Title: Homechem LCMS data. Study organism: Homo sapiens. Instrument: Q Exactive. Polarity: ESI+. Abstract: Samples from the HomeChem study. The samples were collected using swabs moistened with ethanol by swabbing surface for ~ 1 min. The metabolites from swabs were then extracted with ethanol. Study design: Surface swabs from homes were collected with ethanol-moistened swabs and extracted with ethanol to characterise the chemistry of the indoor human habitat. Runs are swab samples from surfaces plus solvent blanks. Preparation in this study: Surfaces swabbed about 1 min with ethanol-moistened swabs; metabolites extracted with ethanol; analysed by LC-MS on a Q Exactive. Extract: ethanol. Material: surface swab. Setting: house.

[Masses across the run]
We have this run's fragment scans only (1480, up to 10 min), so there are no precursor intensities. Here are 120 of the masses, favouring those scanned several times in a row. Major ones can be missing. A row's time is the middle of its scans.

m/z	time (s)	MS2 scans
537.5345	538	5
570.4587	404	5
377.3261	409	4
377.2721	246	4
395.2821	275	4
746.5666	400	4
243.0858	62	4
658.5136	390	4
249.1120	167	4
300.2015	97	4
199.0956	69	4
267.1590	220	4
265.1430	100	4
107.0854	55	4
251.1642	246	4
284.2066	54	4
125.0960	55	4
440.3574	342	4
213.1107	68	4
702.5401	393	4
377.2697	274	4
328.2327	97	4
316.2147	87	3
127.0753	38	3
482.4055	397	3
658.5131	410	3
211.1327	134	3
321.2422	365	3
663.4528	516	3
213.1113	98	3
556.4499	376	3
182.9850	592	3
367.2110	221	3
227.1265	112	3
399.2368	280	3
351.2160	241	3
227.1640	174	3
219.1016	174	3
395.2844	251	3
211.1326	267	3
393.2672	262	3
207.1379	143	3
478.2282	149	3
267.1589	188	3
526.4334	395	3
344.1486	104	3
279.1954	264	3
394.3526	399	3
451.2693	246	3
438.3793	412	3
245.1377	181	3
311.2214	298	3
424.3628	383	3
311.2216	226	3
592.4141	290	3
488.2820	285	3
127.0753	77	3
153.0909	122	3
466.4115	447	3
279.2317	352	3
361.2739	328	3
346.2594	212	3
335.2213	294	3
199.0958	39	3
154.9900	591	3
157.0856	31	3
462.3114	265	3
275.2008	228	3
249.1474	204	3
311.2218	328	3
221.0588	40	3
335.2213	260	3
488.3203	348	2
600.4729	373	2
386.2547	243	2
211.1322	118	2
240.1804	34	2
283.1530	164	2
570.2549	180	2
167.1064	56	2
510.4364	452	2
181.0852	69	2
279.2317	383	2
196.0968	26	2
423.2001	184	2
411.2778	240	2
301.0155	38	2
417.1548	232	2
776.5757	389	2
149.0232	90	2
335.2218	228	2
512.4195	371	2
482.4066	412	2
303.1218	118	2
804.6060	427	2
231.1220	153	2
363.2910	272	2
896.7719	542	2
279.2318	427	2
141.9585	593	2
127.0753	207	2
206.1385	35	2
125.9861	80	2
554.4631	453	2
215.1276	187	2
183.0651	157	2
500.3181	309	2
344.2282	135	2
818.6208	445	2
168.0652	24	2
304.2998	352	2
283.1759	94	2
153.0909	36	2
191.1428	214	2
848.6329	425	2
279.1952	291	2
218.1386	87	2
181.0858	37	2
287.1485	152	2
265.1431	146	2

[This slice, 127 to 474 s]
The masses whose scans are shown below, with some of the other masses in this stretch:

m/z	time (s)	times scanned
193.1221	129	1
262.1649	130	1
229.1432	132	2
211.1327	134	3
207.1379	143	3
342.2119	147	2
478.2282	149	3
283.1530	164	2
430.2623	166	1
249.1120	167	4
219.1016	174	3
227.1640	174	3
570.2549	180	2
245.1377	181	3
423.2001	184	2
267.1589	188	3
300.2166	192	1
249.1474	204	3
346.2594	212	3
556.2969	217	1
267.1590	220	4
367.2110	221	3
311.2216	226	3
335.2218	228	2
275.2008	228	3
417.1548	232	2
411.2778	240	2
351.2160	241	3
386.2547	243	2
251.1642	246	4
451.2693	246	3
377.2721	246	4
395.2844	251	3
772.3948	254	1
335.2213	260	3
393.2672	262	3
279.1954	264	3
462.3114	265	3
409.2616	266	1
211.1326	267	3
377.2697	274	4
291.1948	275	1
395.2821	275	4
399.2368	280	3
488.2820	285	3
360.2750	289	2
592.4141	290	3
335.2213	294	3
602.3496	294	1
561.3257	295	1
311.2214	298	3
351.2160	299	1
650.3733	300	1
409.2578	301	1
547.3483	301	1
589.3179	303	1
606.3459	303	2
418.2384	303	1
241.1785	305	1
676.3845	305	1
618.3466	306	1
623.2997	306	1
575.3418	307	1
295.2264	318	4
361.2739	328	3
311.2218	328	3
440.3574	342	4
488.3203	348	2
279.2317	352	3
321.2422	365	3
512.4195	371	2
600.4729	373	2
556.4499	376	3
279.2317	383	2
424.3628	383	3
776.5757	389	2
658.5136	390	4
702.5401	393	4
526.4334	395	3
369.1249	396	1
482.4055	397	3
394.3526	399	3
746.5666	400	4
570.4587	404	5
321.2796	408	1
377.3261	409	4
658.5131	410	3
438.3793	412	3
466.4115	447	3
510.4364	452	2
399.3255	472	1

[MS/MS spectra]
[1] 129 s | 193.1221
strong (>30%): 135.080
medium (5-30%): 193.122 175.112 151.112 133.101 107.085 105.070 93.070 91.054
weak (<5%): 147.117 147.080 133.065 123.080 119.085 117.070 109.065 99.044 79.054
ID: The ion is C12H17O2+.
Annotated peaks: 193.122 = C12H17O2+ (precursor) | 175.112 = C12H15O+ (H2O lost) | 151.112 = C10H15O+ (C2H2O lost) | 135.080 = C9H11O+ (C3H6O lost) | 133.101 = C10H13+ (C2H4O2 lost) | 107.085 = C8H11+ (C4H6O2 lost) | 105.070 = C8H9+ (C4H8O2 lost) | 93.070 = C7H9+ (C5H8O2 lost) | 91.054 = C7H7+ (C5H10O2 lost)

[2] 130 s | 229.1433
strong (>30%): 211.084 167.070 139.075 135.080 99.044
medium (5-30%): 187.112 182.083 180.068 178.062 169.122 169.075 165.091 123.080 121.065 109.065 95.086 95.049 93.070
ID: Ion C12H21O4+, likely [M+H]+ of C12H20O4; structure open.
Annotated peaks: 169.122 = C10H17O2+ (C2H4O2 lost) | 167.070 = C9H11O3+ | 165.091 = C10H13O2+ | 139.075 = C8H11O2+ (C4H10O2 lost) | 135.080 = C9H11O+ | 123.080 = C8H11O+ (C4H10O3 lost) | 121.065 = C8H9O+ | 109.065 = C7H9O+ (C5H12O3 lost) | 99.044 = C5H7O2+ (C7H14O2 lost) | 95.086 = C7H11+ (C5H10O4 lost) | 95.049 = C6H7O+ (C6H14O3 lost) | 93.070 = C7H9+ (C5H12O4 lost)

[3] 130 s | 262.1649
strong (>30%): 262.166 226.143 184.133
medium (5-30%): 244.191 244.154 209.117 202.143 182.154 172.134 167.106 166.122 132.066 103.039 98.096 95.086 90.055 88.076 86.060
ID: The ion is C12H24NO5+.
Annotated peaks: 262.166 = C12H24NO5+ (precursor) | 244.154 = C12H22NO4+ (H2O lost) | 226.143 = C12H20NO3+ (2 H2O lost) | 209.117 = C12H17O3+ (2 H2O + NH3 lost) | 202.143 = C10H20NO3+ (C2H4O2 lost) | 184.133 = C10H18NO2+ (C2H6O3 lost) | 182.154 = C11H20NO+ (CH4O4 lost) | 172.134 = C9H18NO2+ (C3H6O3 lost) | 167.106 = C10H15O2+ | 166.122 = C10H16NO+ | 132.066 = C5H10NO3+ (C7H14O2 lost) | 103.039 = C4H7O3+ (C8H17NO2 lost) | 98.096 = C6H12N+ (C6H12O5 lost) | 95.086 = C7H11+ (C5H13NO5 lost) | 90.055 = C3H8NO2+ (C9H16O3 lost) | 88.076 = C4H10NO+ (C8H14O4 lost) | 86.060 = C4H8NO+ (C8H16O4 lost)

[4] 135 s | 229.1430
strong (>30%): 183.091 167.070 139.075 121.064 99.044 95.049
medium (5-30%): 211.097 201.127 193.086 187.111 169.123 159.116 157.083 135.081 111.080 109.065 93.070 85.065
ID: The ion is C12H21O4+. Possibly formed in the source.
Annotated peaks: 169.123 = C10H17O2+ (C2H4O2 lost) | 167.070 = C9H11O3+ | 139.075 = C8H11O2+ (C4H10O2 lost) | 135.081 = C9H11O+ | 121.064 = C8H9O+ | 111.080 = C7H11O+ (C5H10O3 lost) | 109.065 = C7H9O+ (C5H12O3 lost) | 99.044 = C5H7O2+ (C7H14O2 lost) | 95.049 = C6H7O+ (C6H14O3 lost) | 93.070 = C7H9+ (C5H12O4 lost) | 85.065 = C5H9O+ (C7H12O3 lost)

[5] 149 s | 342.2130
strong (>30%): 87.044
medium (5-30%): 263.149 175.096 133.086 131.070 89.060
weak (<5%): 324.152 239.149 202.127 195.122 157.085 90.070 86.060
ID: Ion C14H32NO8+, likely [M+NH4]+ of C14H28O8; structure open.
Annotated peaks: 263.149 = C12H23O6+ | 175.096 = C8H15O4+ | 133.086 = C6H13O3+ | 131.070 = C6H11O3+ | 89.060 = C4H9O2+ | 87.044 = C4H7O2+
Candidates for C14H28O8 [M+NH4]+, with the chance of each: formylmethyl hexaethylene glycol, O=CCOCCOCCOCCOCCOCCOCCO 0.20 | O=C(O)CCCOCCOCCOCCOCCOCCO (in silico) 0.04 | 1,4,7,10,13,16-hexaoxacycloicosane-18,19-diol, OC1COCCOCCOCCOCCOCCOCC1O 0.04 | something else 0.72

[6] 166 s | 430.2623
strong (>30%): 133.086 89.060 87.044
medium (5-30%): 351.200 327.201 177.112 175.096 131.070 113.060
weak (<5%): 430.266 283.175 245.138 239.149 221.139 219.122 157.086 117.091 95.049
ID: Ion C18H40NO10+, likely [M+NH4]+ of C18H36O10; structure open. Class: Organooxygen compounds.
Annotated peaks: 430.266 = C18H40NO10+ (precursor) | 351.200 = C16H31O8+ | 327.201 = C14H31O8+ (C4H9NO2 lost) | 177.112 = C8H17O4+ | 175.096 = C8H15O4+ | 157.086 = C8H13O3+ | 133.086 = C6H13O3+ | 131.070 = C6H11O3+ | 113.060 = C6H9O2+ | 89.060 = C4H9O2+ | 87.044 = C4H7O2+
Candidates for C18H36O10 [M+NH4]+, with the chance of each: COC(=O)CCOCCOCCOCCOCCOCCOCCOCCO 0.10 | O=C(O)CCCOCCOCCOCCOCCOCCOCCOCCO (in silico) 0.06 | CC(=O)C(O)COCCOCCOCCOCCOCCOCCOCCO (in silico) 0.03 | something else 0.81

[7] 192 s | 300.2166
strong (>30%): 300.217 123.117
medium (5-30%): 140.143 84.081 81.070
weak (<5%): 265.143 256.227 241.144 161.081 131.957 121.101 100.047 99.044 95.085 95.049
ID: Ion C16H30NO4+, likely [M+H]+ of C16H29NO4; structure open.
Annotated peaks: 300.217 = C16H30NO4+ (precursor) | 256.227 = C15H30NO2+ (CO2 lost) | 140.143 = C9H18N+ (C7H12O4 lost) | 123.117 = C9H15+ (C7H15NO4 lost) | 95.085 = C7H11+ | 95.049 = C6H7O+ | 84.081 = C5H10N+ | 81.070 = C6H9+
Candidates for C16H29NO4 [M+H]+, with the chance of each: CC1(C)CC(OC(=O)CCCCCC(=O)O)CC(C)(C)N1 (in silico) 0.13 | CCC(CC)(C(=O)O)C(=O)OC1CC(C)(C)NC(C)(C)C1 0.06 | CCCCC(C(=O)O)C(=O)OC1CC(C)(C)NC(C)(C)C1 0.04 | something else 0.77

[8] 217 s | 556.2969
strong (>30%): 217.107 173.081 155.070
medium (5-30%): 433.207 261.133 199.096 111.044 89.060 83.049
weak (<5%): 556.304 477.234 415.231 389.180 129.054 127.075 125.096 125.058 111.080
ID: Ion C24H46NO13+, likely [M+NH4]+ of C24H42O13; structure open. Class: Carboxylic acids and derivatives.
Annotated peaks: 477.234 = C22H37O11+ | 261.133 = C12H21O6+ | 217.107 = C10H17O5+ | 199.096 = C10H15O4+ | 173.081 = C8H13O4+ | 155.070 = C8H11O3+ | 129.054 = C6H9O3+ | 111.044 = C6H7O2+ | 89.060 = C4H9O2+ | 83.049 = C5H7O+
Candidates for C24H42O13 [M+NH4]+, with the chance of each: O=C(CCCCC(=O)OCCOCCOC(=O)CCCCC(=O)OCCOCCO)OCCOCCO (in silico) 0.18 | something else 0.82

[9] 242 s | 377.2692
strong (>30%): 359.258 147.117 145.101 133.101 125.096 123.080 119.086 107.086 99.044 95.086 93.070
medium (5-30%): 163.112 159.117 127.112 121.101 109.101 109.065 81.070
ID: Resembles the [M+H]+ spectrum of 6-Oxocativic acid (CC1=CC(=O)C2C(C)(C)CCCC2(C)C1CCC(C)CC(=O)O, m/z 321.2424); the precursor differs by +C3H4O. 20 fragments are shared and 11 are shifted. So [M+H]+ of C23H36O4. The formula is firmer than the structure.
Annotated peaks: 163.112 = C11H15O+ | 159.117 = C12H15+ | 147.117 = C11H15+ | 145.101 = C11H13+ | 133.101 = C10H13+ | 125.096 = C8H13O+ | 123.080 = C8H11O+ | 121.101 = C9H13+ | 119.086 = C9H11+ | 109.101 = C8H13+ | 109.065 = C7H9O+ | 107.086 = C8H11+ | 99.044 = C5H7O2+ | 95.086 = C7H11+ | 93.070 = C7H9+ | 81.070 = C6H9+

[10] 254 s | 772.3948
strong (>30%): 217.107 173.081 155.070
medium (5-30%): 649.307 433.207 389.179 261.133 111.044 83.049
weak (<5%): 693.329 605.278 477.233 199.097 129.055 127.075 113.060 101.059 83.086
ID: Ion C34H62NO18+, likely [M+NH4]+ of C34H58O18; structure open.
Annotated peaks: 433.207 = C20H33O10+ | 389.179 = C18H29O9+ | 261.133 = C12H21O6+ | 217.107 = C10H17O5+ | 173.081 = C8H13O4+ | 155.070 = C8H11O3+ | 127.075 = C7H11O2+ | 111.044 = C6H7O2+ | 83.049 = C5H7O+

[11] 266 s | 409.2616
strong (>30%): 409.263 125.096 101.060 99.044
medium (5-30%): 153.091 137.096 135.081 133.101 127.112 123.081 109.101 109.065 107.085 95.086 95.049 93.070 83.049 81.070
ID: C20H41O6S+ fits the precursor's mass; [M+H]+ of C20H40O6S. Structure not assigned.
Annotated peaks: 409.263 = C20H41O6S+ (precursor) | 153.091 = C9H13O2+ | 137.096 = C9H13O+ | 135.081 = C9H11O+ | 133.101 = C10H13+ | 127.112 = C8H15O+ | 125.096 = C8H13O+ | 123.081 = C8H11O+ | 109.101 = C8H13+ | 109.065 = C7H9O+ | 107.085 = C8H11+ | 101.060 = C5H9O2+ | 99.044 = C5H7O2+ | 95.086 = C7H11+ | 95.049 = C6H7O+ | 93.070 = C7H9+ | 83.049 = C5H7O+ | 81.070 = C6H9+

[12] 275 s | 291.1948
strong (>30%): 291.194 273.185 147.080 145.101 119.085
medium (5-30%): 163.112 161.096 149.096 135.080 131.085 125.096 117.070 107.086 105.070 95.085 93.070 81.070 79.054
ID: Level 3: related to the [M+H-H2O]+ ion of FA 18:4+1O, CCC=CCC1C(=O)C=CC1CCCCCCCC(=O)O, with +O (+15.9949 Da). 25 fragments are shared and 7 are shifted. That gives C18H27O3+. The scaffold is a hypothesis.
Annotated peaks: 291.194 = C18H27O3+ (precursor) | 273.185 = C18H25O2+ (H2O lost) | 163.112 = C11H15O+ (C7H12O2 lost) | 161.096 = C11H13O+ (C7H14O2 lost) | 149.096 = C10H13O+ (C8H14O2 lost) | 147.080 = C10H11O+ (C8H16O2 lost) | 145.101 = C11H13+ (C7H14O3 lost) | 135.080 = C9H11O+ (C9H16O2 lost) | 131.085 = C10H11+ (C8H16O3 lost) | 125.096 = C8H13O+ (C10H14O2 lost) | 119.085 = C9H11+ (C9H16O3 lost) | 117.070 = C9H9+ (C9H18O3 lost) | 107.086 = C8H11+ (C10H16O3 lost) | 105.070 = C8H9+ (C10H18O3 lost) | 95.085 = C7H11+ (C11H16O3 lost) | 93.070 = C7H9+ (C11H18O3 lost) | 81.070 = C6H9+ | 79.054 = C6H7+

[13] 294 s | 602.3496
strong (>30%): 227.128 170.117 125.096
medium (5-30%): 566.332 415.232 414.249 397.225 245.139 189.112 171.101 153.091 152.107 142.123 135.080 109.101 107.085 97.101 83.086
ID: Best ion formula, uncertain: C30H52NO11+.
Annotated peaks: 566.332 = C30H48NO9+ (2 H2O lost) | 415.232 = C21H35O8+ (C9H17NO3 lost) | 414.249 = C21H36NO7+ (C9H16O4 lost) | 245.139 = C12H21O5+ | 227.128 = C12H19O4+ | 189.112 = C9H17O4+ | 171.101 = C9H15O3+ | 170.117 = C9H16NO2+ | 153.091 = C9H13O2+ | 152.107 = C9H14NO+ | 142.123 = C8H16NO+ | 135.080 = C9H11O+ | 125.096 = C8H13O+ | 109.101 = C8H13+ | 107.085 = C8H11+ | 97.101 = C7H13+ | 83.086 = C6H11+

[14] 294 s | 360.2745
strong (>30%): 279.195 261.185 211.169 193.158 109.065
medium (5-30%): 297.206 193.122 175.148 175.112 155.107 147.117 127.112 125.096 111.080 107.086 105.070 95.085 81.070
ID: Formula candidates: C19H38NO5+ 0.90. Under C19H38NO5+: fragments: 297.206 C17H29O4+, 279.195 C17H27O3+, 261.185 C17H25O2+, 211.169 C13H23O2+, 193.158 C13H21O+, 193.122 C12H17O2+, 175.148 C13H19+, 175.112 C12H15O+, 155.107 C9H15O2+, 147.117 C11H15+, 127.112 C8H15O+, 125.096 C8H13O+, 111.080 C7H11O+, 109.065 C7H9O+, 107.086 C8H11+, 105.070 C8H9+, 95.085 C7H11+, 81.070 C6H9+. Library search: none.

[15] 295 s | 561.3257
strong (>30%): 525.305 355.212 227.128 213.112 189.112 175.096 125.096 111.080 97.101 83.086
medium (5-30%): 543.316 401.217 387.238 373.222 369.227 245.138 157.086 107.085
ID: Best ion formula, uncertain: C28H49O11+.
Annotated peaks: 543.316 = C28H47O10+ (H2O lost) | 525.305 = C28H45O9+ (2 H2O lost) | 401.217 = C20H33O8+ (C8H16O3 lost) | 387.238 = C20H35O7+ (C8H14O4 lost) | 373.222 = C19H33O7+ (C9H16O4 lost) | 369.227 = C20H33O6+ (C8H16O5 lost) | 355.212 = C19H31O6+ | 245.138 = C12H21O5+ | 227.128 = C12H19O4+ | 213.112 = C11H17O4+ | 189.112 = C9H17O4+ | 175.096 = C8H15O4+ | 157.086 = C8H13O3+ | 125.096 = C8H13O+ | 111.080 = C7H11O+ | 107.085 = C8H11+ | 97.101 = C7H13+ | 83.086 = C6H11+

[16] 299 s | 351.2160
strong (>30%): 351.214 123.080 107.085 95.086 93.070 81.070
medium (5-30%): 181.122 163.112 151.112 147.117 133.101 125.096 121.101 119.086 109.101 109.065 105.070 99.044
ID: Best ion formula, uncertain: C18H32NaO5+.
Annotated peaks: 351.214 = C18H32NaO5+ (precursor) | 181.122 = C11H17O2+ (C7H15NaO3 lost) | 163.112 = C11H15O+ | 151.112 = C10H15O+ | 147.117 = C11H15+ | 133.101 = C10H13+ | 125.096 = C8H13O+ | 123.080 = C8H11O+ | 121.101 = C9H13+ | 119.086 = C9H11+ | 109.101 = C8H13+ | 109.065 = C7H9O+ | 107.085 = C8H11+ | 105.070 = C8H9+ | 99.044 = C5H7O2+ | 95.086 = C7H11+ | 93.070 = C7H9+ | 81.070 = C6H9+

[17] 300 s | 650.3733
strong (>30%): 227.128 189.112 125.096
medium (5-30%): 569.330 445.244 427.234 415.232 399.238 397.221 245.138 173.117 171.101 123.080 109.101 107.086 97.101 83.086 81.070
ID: Best ion formula, uncertain: C31H56NO13+.
Annotated peaks: 569.330 = C30H49O10+ | 445.244 = C22H37O9+ | 427.234 = C22H35O8+ | 415.232 = C21H35O8+ | 399.238 = C21H35O7+ | 397.221 = C21H33O7+ | 245.138 = C12H21O5+ | 227.128 = C12H19O4+ | 189.112 = C9H17O4+ | 173.117 = C9H17O3+ | 171.101 = C9H15O3+ | 125.096 = C8H13O+ | 123.080 = C8H11O+ | 109.101 = C8H13+ | 107.086 = C8H11+ | 97.101 = C7H13+ | 83.086 = C6H11+ | 81.070 = C6H9+

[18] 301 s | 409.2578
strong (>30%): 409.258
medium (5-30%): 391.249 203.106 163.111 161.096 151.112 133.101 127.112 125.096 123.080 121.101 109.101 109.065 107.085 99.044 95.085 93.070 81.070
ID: The ion is C23H37O6+. A better scan would help confirm this.
Annotated peaks: 409.258 = C23H37O6+ (precursor) | 391.249 = C23H35O5+ (H2O lost) | 203.106 = C13H15O2+ | 163.111 = C11H15O+ | 161.096 = C11H13O+ | 151.112 = C10H15O+ | 133.101 = C10H13+ | 127.112 = C8H15O+ | 125.096 = C8H13O+ | 123.080 = C8H11O+ | 121.101 = C9H13+ | 109.101 = C8H13+ | 109.065 = C7H9O+ | 107.085 = C8H11+ | 99.044 = C5H7O2+ | 95.085 = C7H11+ | 93.070 = C7H9+ | 81.070 = C6H9+

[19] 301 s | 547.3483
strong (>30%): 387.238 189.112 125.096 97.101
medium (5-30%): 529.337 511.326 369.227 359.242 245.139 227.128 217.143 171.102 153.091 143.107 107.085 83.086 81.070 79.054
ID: Ion C28H51O10+, likely [M+H]+ of C28H50O10; structure open.
Annotated peaks: 529.337 = C28H49O9+ (H2O lost) | 511.326 = C28H47O8+ (2 H2O lost) | 387.238 = C20H35O7+ (C8H16O3 lost) | 369.227 = C20H33O6+ (C8H18O4 lost) | 359.242 = C19H35O6+ (C9H16O4 lost) | 245.139 = C12H21O5+ | 227.128 = C12H19O4+ | 217.143 = C11H21O4+ | 189.112 = C9H17O4+ | 171.102 = C9H15O3+ | 153.091 = C9H13O2+ | 143.107 = C8H15O2+ | 125.096 = C8H13O+ | 107.085 = C8H11+ | 97.101 = C7H13+ | 83.086 = C6H11+ | 81.070 = C6H9+ | 79.054 = C6H7+

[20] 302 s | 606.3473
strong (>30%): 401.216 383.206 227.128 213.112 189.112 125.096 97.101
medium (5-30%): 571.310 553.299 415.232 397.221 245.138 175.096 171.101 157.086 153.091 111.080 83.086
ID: Best ion formula, uncertain: C29H52NO12+.
Annotated peaks: 571.310 = C29H47O11+ (H2O + NH3 lost) | 553.299 = C29H45O10+ (2 H2O + NH3 lost) | 415.232 = C21H35O8+ (C8H17NO4 lost) | 401.216 = C20H33O8+ | 397.221 = C21H33O7+ | 383.206 = C20H31O7+ | 245.138 = C12H21O5+ | 227.128 = C12H19O4+ | 213.112 = C11H17O4+ | 189.112 = C9H17O4+ | 175.096 = C8H15O4+ | 171.101 = C9H15O3+ | 157.086 = C8H13O3+ | 153.091 = C9H13O2+ | 125.096 = C8H13O+ | 111.080 = C7H11O+ | 97.101 = C7H13+ | 83.086 = C6H11+

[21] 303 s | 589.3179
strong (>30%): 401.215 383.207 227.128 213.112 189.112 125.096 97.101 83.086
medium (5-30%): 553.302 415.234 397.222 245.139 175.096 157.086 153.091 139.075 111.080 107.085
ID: Best ion formula, uncertain: C29H49O12+.
Annotated peaks: 553.302 = C29H45O10+ (2 H2O lost) | 401.215 = C20H33O8+ (C9H16O4 lost) | 397.222 = C21H33O7+ (C8H16O5 lost) | 383.207 = C20H31O7+ | 245.139 = C12H21O5+ | 227.128 = C12H19O4+ | 213.112 = C11H17O4+ | 189.112 = C9H17O4+ | 175.096 = C8H15O4+ | 157.086 = C8H13O3+ | 153.091 = C9H13O2+ | 139.075 = C8H11O2+ | 125.096 = C8H13O+ | 111.080 = C7H11O+ | 107.085 = C8H11+ | 97.101 = C7H13+ | 83.086 = C6H11+

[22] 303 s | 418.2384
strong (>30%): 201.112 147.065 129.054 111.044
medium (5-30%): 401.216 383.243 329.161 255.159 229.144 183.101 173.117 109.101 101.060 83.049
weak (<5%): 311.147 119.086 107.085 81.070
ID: Small ions: 173.117 C9H17O3+, 129.054 C6H9O3+, 111.044 C6H7O2+, 109.101 C8H13+, 101.060 C5H9O2+, 83.049 C5H7O+. Formula candidates: C24H33FNO4+ 0.13. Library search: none.

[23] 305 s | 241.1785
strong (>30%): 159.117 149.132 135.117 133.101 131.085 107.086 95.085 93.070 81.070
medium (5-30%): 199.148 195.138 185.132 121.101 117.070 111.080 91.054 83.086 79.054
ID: Tentatively the lipid FA 12:2;O ethyl ester (C14H24O3, [M+H]+).
Annotated peaks: 195.138 = C12H19O2+ (C2H6O lost) | 159.117 = C12H15+ | 149.132 = C11H17+ (C3H8O3 lost) | 135.117 = C10H15+ (C4H10O3 lost) | 131.085 = C10H11+ | 121.101 = C9H13+ (C5H12O3 lost) | 117.070 = C9H9+ | 111.080 = C7H11O+ (C7H14O2 lost) | 107.086 = C8H11+ (C6H14O3 lost) | 95.085 = C7H11+ (C7H14O3 lost) | 93.070 = C7H9+ (C7H16O3 lost) | 91.054 = C7H7+ | 83.086 = C6H11+ (C8H14O3 lost) | 81.070 = C6H9+ (C8H16O3 lost) | 79.054 = C6H7+ (C8H18O3 lost)

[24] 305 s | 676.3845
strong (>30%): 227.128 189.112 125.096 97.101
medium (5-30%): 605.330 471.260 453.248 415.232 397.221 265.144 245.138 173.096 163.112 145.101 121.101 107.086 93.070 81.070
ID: Small ions: 163.112 C11H15O+, 145.101 C11H13+, 125.096 C8H13O+, 121.101 C9H13+, 107.086 C8H11+, 97.101 C7H13+, 93.070 C7H9+, 81.070 C6H9+. Formula candidates: C40H54NO8+ 0.40. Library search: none.

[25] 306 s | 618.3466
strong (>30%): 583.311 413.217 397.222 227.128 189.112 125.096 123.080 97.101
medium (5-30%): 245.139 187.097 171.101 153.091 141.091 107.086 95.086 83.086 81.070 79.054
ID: Losses from the precursor: H2O + NH3 to 583.311. Small ions: 171.101 C9H15O3+, 141.091 C8H13O2+, 125.096 C8H13O+, 123.080 C8H11O+, 107.086 C8H11+, 97.101 C7H13+, 95.086 C7H11+, 83.086 C6H11+, 81.070 C6H9+, 79.054 C6H7+. Formula candidates: C30H52NO12+ 0.24. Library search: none.

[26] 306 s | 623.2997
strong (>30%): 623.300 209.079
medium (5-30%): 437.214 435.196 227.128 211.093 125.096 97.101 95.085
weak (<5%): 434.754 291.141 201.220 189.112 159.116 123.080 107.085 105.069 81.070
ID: Best ion formula, uncertain: C30H48NaO12+.
Annotated peaks: 623.300 = C30H48NaO12+ (precursor) | 437.214 = C21H34NaO8+ (C9H14O4 lost) | 291.141 = C11H24NaO7+ | 227.128 = C12H19O4+ | 211.093 = C9H16NaO4+ | 209.079 = C9H14NaO4+ | 201.220 = C13H29O+ | 189.112 = C9H17O4+ | 159.116 = C12H15+ | 125.096 = C8H13O+ | 123.080 = C8H11O+ | 107.085 = C8H11+ | 105.069 = C8H9+ | 97.101 = C7H13+ | 95.085 = C7H11+ | 81.070 = C6H9+

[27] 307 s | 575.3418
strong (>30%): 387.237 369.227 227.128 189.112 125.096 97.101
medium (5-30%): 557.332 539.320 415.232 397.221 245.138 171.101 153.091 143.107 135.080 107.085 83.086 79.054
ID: Best ion formula, uncertain: C29H51O11+.
Annotated peaks: 557.332 = C29H49O10+ (H2O lost) | 539.320 = C29H47O9+ (2 H2O lost) | 415.232 = C21H35O8+ (C8H16O3 lost) | 397.221 = C21H33O7+ (C8H18O4 lost) | 387.237 = C20H35O7+ (C9H16O4 lost) | 369.227 = C20H33O6+ | 245.138 = C12H21O5+ | 227.128 = C12H19O4+ | 189.112 = C9H17O4+ | 171.101 = C9H15O3+ | 153.091 = C9H13O2+ | 143.107 = C8H15O2+ | 135.080 = C9H11O+ | 125.096 = C8H13O+ | 107.085 = C8H11+ | 97.101 = C7H13+ | 83.086 = C6H11+ | 79.054 = C6H7+

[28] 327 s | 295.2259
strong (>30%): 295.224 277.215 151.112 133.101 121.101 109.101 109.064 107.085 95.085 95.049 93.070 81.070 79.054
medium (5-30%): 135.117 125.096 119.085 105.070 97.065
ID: C18H30O3, [M+H]+: FA 18:3;O or an isomer (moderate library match).
Annotated peaks: 295.224 = C18H31O3+ (precursor) | 277.215 = C18H29O2+ (H2O lost) | 151.112 = C10H15O+ (C8H16O2 lost) | 135.117 = C10H15+ (C8H16O3 lost) | 133.101 = C10H13+ (C8H18O3 lost) | 125.096 = C8H13O+ (C10H18O2 lost) | 121.101 = C9H13+ (C9H18O3 lost) | 119.085 = C9H11+ (C9H20O3 lost) | 109.101 = C8H13+ (C10H18O3 lost) | 107.085 = C8H11+ (C10H20O3 lost) | 105.070 = C8H9+ (C10H22O3 lost) | 97.065 = C6H9O+ (C12H22O2 lost) | 95.085 = C7H11+ | 95.049 = C6H7O+ | 93.070 = C7H9+ | 81.070 = C6H9+ | 79.054 = C6H7+

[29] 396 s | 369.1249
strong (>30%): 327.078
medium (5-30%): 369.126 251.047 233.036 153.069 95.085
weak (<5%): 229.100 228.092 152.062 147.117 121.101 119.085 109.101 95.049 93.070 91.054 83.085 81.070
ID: Ion C21H22O4P+, likely [M+H]+ of C21H21O4P; structure open. Class: Organic phosphoric acids and derivatives.
Annotated peaks: 369.126 = C21H22O4P+ (precursor) | 327.078 = C18H16O4P+ (C3H6 lost) | 251.047 = C12H12O4P+ (C9H10 lost) | 233.036 = C12H10O3P+ (C9H12O lost) | 153.069 = C12H9+ | 109.101 = C8H13+ | 95.085 = C7H11+
Candidates for C21H21O4P [M+H]+, with the chance of each: diphenyl (4-propan-2-ylphenyl) phosphate, CC(C)c1ccc(OP(=O)(Oc2ccccc2)Oc2ccccc2)cc1 0.11 | 2-Isopropylphenyl diphenyl phosphate, CC(C)c1ccccc1OP(=O)(Oc1ccccc1)Oc1ccccc1 0.06 | something else 0.83

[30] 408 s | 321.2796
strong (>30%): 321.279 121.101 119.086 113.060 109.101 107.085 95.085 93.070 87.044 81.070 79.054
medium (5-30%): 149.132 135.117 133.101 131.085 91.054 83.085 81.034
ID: The ion is C21H37O2+.
Annotated peaks: 321.279 = C21H37O2+ (precursor) | 149.132 = C11H17+ (C10H20O2 lost) | 135.117 = C10H15+ (C11H22O2 lost) | 133.101 = C10H13+ (C11H24O2 lost) | 131.085 = C10H11+ | 121.101 = C9H13+ | 119.086 = C9H11+ | 113.060 = C6H9O2+ | 109.101 = C8H13+ | 107.085 = C8H11+ | 95.085 = C7H11+ | 93.070 = C7H9+ | 91.054 = C7H7+ | 87.044 = C4H7O2+ | 83.085 = C6H11+ | 81.070 = C6H9+ | 81.034 = C5H5O+ | 79.054 = C6H7+

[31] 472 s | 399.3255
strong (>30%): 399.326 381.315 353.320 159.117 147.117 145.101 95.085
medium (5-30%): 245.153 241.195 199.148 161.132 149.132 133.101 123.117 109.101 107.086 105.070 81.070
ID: The ion is C27H43O2+.
Annotated peaks: 399.326 = C27H43O2+ (precursor) | 381.315 = C27H41O+ (H2O lost) | 353.320 = C26H41+ (CH2O2 lost) | 245.153 = C16H21O2+ (C11H22 lost) | 241.195 = C18H25+ (C9H18O2 lost) | 199.148 = C15H19+ | 161.132 = C12H17+ | 159.117 = C12H15+ | 149.132 = C11H17+ | 147.117 = C11H15+ | 145.101 = C11H13+ | 133.101 = C10H13+ | 123.117 = C9H15+ | 109.101 = C8H13+ | 107.086 = C8H11+ | 105.070 = C8H9+ | 95.085 = C7H11+ | 81.070 = C6H9+

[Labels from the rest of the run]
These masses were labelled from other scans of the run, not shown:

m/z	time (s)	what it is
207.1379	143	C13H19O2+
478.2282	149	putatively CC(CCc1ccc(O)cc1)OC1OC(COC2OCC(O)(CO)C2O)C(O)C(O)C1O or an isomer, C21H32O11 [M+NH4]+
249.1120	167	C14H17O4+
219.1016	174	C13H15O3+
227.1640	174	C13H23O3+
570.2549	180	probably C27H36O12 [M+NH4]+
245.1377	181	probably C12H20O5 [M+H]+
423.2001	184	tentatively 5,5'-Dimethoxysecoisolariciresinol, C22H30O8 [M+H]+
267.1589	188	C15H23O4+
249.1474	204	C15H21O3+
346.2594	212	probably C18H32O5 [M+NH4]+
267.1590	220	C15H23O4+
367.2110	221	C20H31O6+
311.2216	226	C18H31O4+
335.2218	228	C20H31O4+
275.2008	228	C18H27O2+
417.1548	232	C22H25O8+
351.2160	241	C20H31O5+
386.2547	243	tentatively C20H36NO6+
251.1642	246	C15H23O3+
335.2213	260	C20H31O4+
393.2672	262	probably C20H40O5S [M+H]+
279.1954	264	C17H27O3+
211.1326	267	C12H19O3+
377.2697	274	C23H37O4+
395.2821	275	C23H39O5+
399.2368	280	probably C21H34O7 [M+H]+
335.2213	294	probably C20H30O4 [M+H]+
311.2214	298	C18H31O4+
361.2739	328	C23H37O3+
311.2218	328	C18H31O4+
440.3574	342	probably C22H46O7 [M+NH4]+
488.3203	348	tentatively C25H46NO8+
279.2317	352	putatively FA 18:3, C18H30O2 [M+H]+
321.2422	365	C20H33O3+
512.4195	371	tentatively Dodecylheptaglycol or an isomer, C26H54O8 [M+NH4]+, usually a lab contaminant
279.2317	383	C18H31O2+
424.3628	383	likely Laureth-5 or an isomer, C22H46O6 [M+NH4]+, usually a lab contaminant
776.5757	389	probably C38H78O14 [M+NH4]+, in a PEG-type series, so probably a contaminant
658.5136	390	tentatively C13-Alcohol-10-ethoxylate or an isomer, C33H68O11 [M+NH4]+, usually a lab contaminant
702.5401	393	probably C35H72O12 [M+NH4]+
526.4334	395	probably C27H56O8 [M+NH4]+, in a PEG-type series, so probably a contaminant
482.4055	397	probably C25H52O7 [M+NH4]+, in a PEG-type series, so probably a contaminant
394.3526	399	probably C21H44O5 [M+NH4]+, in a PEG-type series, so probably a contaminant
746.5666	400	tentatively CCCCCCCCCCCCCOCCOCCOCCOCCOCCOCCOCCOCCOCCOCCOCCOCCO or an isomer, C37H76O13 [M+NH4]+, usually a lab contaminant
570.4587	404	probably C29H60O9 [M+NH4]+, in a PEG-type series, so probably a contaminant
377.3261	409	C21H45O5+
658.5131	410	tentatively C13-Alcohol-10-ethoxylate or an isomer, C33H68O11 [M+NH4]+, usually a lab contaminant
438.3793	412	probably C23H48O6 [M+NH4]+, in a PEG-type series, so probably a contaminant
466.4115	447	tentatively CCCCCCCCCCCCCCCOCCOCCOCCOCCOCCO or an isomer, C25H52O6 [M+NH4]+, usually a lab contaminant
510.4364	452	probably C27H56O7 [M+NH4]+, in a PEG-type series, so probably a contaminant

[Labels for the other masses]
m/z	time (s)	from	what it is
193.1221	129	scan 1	C12H17O2+
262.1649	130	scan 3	C12H24NO5+
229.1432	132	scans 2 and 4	probably C12H20O4 [M+H]+
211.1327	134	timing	probably [M+H-H2O]+ of the molecule that gives 229.1432 (C12H20O4)
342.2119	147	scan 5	probably C14H28O8 [M+NH4]+
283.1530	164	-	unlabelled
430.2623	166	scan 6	probably C18H36O10 [M+NH4]+
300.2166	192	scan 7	probably C16H29NO4 [M+H]+
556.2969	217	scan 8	probably C24H42O13 [M+NH4]+
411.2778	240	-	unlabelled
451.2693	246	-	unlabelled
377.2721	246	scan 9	probably C23H36O4 [M+H]+
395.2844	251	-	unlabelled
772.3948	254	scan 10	probably C34H58O18 [M+NH4]+
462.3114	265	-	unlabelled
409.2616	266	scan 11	probably C20H40O6S [M+H]+
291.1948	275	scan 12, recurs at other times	C18H27O3+ (perhaps background, or a peak's tail)
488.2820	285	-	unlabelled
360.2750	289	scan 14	unlabelled
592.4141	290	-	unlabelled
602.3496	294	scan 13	tentatively C30H52NO11+
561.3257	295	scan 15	tentatively C28H49O11+
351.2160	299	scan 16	tentatively C18H32NaO5+
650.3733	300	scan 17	tentatively C31H56NO13+
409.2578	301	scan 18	probably C23H37O6+
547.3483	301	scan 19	probably C28H50O10 [M+H]+
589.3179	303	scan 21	tentatively C29H49O12+
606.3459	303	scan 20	tentatively C29H52NO12+
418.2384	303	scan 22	unlabelled
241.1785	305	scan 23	tentatively FA 12:2;O ethyl ester, C14H24O3 [M+H]+
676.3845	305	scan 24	unlabelled
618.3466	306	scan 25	unlabelled
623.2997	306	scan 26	tentatively C30H48NaO12+
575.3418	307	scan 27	tentatively C29H51O11+
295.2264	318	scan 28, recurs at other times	tentatively FA 18:3;O or an isomer, C18H30O3 [M+H]+ (perhaps background, or a peak's tail)
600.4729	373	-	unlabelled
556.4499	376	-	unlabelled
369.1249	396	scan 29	probably C21H21O4P [M+H]+
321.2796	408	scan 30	C21H37O2+
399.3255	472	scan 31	C27H43O2+

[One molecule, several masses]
- At 132 s, 2 masses probably come from one molecule, C12H20O4: 229.1432 [M+H]+ and 211.1327 [M+H-H2O]+.